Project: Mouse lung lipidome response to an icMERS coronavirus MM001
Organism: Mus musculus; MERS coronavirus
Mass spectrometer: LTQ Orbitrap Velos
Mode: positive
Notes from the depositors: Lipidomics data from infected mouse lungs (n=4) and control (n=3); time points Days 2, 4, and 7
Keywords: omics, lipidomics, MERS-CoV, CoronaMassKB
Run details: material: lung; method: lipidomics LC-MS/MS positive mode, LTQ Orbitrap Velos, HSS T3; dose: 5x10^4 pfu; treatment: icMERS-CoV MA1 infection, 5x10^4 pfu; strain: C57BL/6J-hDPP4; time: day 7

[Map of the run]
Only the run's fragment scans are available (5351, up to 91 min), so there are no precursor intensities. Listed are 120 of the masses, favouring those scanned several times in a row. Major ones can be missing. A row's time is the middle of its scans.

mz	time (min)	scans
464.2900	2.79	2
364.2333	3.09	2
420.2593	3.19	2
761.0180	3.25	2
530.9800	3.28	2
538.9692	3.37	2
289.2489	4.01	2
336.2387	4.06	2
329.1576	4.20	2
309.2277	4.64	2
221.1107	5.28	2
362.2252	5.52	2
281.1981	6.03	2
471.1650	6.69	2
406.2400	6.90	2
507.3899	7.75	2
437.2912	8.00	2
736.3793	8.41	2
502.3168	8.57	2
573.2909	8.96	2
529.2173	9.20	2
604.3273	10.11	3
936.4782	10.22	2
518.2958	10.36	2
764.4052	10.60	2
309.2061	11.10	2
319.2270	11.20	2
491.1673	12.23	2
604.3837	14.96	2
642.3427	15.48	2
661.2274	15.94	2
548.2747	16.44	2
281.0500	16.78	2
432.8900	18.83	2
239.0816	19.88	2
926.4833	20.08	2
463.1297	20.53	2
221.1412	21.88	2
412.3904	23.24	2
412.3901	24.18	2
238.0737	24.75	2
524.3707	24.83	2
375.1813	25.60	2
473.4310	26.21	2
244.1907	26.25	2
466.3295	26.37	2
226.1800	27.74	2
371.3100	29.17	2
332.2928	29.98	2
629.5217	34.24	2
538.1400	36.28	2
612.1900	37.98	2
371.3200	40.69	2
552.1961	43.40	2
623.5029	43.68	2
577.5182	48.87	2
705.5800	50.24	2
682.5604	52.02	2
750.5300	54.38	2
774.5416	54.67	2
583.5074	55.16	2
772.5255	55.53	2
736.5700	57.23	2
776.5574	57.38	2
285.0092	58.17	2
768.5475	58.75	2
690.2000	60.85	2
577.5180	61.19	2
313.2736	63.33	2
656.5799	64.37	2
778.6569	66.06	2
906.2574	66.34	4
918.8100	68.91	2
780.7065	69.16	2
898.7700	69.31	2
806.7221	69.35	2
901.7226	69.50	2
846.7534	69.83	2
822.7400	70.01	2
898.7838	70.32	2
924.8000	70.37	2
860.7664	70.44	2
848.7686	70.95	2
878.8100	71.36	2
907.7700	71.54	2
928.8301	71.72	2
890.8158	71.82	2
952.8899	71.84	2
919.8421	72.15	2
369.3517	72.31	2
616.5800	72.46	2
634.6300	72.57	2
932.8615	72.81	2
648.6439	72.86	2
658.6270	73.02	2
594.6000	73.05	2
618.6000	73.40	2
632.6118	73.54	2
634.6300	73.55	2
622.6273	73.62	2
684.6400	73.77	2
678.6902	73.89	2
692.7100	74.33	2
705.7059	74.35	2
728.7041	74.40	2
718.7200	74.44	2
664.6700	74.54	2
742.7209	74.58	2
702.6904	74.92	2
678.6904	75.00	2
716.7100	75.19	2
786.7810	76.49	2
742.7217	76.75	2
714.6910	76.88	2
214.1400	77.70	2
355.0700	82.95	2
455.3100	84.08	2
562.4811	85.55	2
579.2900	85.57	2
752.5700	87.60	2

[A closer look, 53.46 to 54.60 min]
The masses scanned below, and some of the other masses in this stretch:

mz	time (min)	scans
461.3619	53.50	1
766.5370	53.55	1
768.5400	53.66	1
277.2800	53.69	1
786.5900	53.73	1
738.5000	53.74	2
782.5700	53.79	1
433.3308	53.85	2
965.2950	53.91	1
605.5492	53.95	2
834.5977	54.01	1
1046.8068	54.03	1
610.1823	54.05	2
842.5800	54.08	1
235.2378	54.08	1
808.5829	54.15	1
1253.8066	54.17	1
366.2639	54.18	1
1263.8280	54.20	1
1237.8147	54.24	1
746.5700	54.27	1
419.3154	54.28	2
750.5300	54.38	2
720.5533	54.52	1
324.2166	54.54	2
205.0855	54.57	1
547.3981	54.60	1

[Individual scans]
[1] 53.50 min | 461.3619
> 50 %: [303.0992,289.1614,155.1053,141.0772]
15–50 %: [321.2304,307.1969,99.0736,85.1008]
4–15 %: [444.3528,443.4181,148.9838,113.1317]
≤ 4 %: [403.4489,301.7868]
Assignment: By mass alone: 113.1317 C8H17+, 85.1008 C6H13+.

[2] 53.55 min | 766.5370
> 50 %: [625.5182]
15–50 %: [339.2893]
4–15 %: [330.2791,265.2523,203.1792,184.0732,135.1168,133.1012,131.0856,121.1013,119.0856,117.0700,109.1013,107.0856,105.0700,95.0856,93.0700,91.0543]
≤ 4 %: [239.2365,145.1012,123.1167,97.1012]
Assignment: Ion formula C43H77NO8P+; adduct and structure open. (p = 1.00). Likely class: Glycerophospholipids.
Peak formulas, by exact mass: m/z 625.5182 C41H69O4+; m/z 339.2893 C21H39O3+; m/z 330.2791 C22H36NO+; m/z 265.2523 C18H33O+; m/z 203.1792 C15H23+; m/z 184.0732 C5H15NO4P+; m/z 135.1168 C10H15+; m/z 133.1012 C10H13+; m/z 131.0856 C10H11+; m/z 121.1013 C9H13+; m/z 119.0856 C9H11+; m/z 117.0700 C9H9+; m/z 109.1013 C8H13+; m/z 107.0856 C8H11+; m/z 105.0700 C8H9+; m/z 95.0856 C7H11+; m/z 93.0700 C7H9+; m/z 91.0543 C7H7+

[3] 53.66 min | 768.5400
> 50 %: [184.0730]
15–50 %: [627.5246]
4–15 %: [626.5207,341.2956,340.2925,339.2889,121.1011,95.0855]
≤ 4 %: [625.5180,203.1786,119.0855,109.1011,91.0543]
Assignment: Losses from the precursor: C2H8NO4P to 627.5246. By mass alone: 95.0855 C7H11+.

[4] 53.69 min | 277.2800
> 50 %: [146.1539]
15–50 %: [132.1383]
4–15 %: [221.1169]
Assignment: No annotation.

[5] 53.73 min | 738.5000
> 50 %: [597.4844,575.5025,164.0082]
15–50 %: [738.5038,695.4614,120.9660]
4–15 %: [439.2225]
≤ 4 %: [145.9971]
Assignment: Likely formula C39H74NO8P ([M+Na]+, ion C39H74NNaO8P+). (p = 0.95). Likely class: Glycerophospholipids.
Peak formulas, by exact mass: m/z 738.5038 C39H74NNaO8P+ precursor; m/z 695.4614 C37H69NaO8P+ (loss of C2H5N); m/z 597.4844 C37H66NaO4+; m/z 439.2225 C21H37NaO6P+; m/z 164.0082 C2H8NNaO4P+

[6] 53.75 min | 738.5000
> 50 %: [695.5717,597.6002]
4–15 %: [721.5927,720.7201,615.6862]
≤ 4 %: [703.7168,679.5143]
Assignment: Ion formula C39H74NNaO8P+; adduct and structure open. This scan alone may not settle the call. Much of the strong signal is not assigned to this ion.

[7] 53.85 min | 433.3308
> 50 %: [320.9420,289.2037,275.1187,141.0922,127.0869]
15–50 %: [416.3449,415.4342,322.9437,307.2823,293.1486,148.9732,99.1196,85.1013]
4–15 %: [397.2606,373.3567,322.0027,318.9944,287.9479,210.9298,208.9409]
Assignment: By mass alone: 127.0869 C6H11N2O+, 85.1013 C6H13+.

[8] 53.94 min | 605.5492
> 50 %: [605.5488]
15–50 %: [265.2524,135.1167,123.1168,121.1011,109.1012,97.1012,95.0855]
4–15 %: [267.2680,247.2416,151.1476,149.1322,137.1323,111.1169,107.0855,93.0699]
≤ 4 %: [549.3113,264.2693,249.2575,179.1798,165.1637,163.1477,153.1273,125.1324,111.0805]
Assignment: Likely formula C39H74O5 ([M+H-H2O]+, ion C39H73O4+). (p = 0.95). Likely class: Glycerolipids.
Peak formulas, by exact mass: m/z 605.5488 C39H73O4+ precursor; m/z 267.2680 C18H35O+; m/z 265.2524 C18H33O+; m/z 249.2575 C18H33+; m/z 247.2416 C18H31+; m/z 179.1798 C13H23+; m/z 165.1637 C12H21+; m/z 163.1477 C12H19+; m/z 153.1273 C10H17O+; m/z 151.1476 C11H19+; m/z 149.1322 C11H17+; m/z 137.1323 C10H17+; m/z 135.1167 C10H15+; m/z 125.1324 C9H17+; m/z 123.1168 C9H15+; m/z 121.1011 C9H13+; m/z 111.1169 C8H15+; m/z 109.1012 C8H13+; m/z 107.0855 C8H11+; m/z 97.1012 C7H13+; m/z 95.0855 C7H11+; m/z 93.0699 C7H9+

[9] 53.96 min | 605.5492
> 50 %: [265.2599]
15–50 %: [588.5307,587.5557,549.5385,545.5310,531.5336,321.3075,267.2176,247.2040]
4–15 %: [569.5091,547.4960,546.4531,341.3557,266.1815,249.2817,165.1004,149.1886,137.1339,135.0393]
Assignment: Ion formula C39H73O4+; adduct and structure open. This scan alone may not settle the call.

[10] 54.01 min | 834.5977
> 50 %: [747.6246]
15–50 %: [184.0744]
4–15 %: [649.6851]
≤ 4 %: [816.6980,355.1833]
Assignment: Tentative composition C48H85NO8P+. Much of the strong signal is not assigned to this ion.

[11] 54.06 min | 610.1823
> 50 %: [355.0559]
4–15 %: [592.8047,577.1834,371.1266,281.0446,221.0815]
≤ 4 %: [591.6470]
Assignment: Likely siloxane background ion. This scan alone may not settle the call. (p = 0.93)

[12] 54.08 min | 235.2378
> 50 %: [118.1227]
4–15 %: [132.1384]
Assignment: Ion formula C12H31N2O2+; adduct and structure open. (p = 0.97).
Peak formulas, by exact mass: m/z 132.1384 C7H18NO+; m/z 118.1227 C6H16NO+

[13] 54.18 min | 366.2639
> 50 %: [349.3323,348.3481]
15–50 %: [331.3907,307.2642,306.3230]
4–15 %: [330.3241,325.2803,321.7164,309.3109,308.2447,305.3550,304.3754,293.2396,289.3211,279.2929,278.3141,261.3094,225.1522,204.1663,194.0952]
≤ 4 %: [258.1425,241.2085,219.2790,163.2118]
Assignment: Tentative composition C21H36NO4+. Much of the strong signal is not assigned to this ion.

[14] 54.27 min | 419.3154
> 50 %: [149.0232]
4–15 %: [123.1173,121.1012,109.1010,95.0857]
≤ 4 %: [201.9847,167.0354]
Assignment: Likely formula C26H42O4 ([M+H]+, ion C26H43O4+). (p = 0.87). Likely class: Benzene and substituted derivatives.
Peak formulas, by exact mass: m/z 149.0232 C8H5O3+; m/z 123.1173 C9H15+; m/z 121.1012 C9H13+; m/z 109.1010 C8H13+; m/z 95.0857 C7H11+

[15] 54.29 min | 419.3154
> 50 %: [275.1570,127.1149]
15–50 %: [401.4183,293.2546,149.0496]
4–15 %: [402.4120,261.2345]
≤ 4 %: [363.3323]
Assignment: Tentative composition C26H43O4+. Much of the strong signal is not assigned to this ion.

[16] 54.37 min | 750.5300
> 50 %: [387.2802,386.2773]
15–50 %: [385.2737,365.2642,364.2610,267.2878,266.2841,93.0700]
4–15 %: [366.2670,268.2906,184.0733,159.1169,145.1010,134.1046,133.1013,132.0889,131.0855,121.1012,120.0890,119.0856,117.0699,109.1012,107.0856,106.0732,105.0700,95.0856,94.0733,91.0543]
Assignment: By mass alone: 159.1169 C12H15+, 145.1010 C11H13+, 133.1013 C10H13+, 131.0855 C10H11+, 121.1012 C9H13+, 119.0856 C9H11+, 117.0699 C9H9+, 109.1012 C8H13+, 107.0856 C8H11+, 105.0700 C8H9+, 95.0856 C7H11+, 93.0700 C7H9+, 91.0543 C7H7+.

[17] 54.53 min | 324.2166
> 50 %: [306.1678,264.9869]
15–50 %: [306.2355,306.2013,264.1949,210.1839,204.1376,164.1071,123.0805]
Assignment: Tentative composition C18H30NO4+.

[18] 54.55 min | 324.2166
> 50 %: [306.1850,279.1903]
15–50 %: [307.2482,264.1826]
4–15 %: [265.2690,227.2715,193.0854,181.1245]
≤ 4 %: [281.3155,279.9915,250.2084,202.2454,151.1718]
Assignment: Tentative composition C18H30NO4+.

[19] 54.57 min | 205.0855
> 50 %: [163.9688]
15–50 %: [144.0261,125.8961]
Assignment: Tentative composition C12H13O3+.

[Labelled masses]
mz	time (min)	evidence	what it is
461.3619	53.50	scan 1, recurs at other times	unknown (perhaps background, or a peak's tail)
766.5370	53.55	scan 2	C43H77NO8P+
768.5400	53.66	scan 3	unknown
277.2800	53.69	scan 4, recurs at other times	unknown (perhaps background, or a peak's tail)
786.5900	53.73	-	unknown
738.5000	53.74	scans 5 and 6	probably C39H74NO8P [M+Na]+
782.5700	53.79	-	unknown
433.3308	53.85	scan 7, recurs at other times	unknown (perhaps background, or a peak's tail)
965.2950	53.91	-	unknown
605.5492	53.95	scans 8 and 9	probably C39H74O5 [M+H-H2O]+
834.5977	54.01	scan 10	tentatively C48H85NO8P+ (the spectrum may be mixed)
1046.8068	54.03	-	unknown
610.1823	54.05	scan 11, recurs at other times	probably a siloxane background ion (perhaps background, or a peak's tail)
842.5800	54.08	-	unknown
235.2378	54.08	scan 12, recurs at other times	C12H31N2O2+ (perhaps background, or a peak's tail)
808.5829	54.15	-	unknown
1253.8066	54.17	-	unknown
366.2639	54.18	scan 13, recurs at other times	tentatively C21H36NO4+ (the spectrum may be mixed) (perhaps background, or a peak's tail)
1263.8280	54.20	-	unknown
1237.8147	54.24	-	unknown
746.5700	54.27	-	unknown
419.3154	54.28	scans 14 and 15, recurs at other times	probably C26H42O4 [M+H]+ (perhaps background, or a peak's tail)
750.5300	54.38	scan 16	unknown
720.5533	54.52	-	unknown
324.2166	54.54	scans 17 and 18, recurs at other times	tentatively C18H30NO4+ (perhaps background, or a peak's tail)
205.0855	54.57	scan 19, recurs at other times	tentatively C12H13O3+ (perhaps background, or a peak's tail)
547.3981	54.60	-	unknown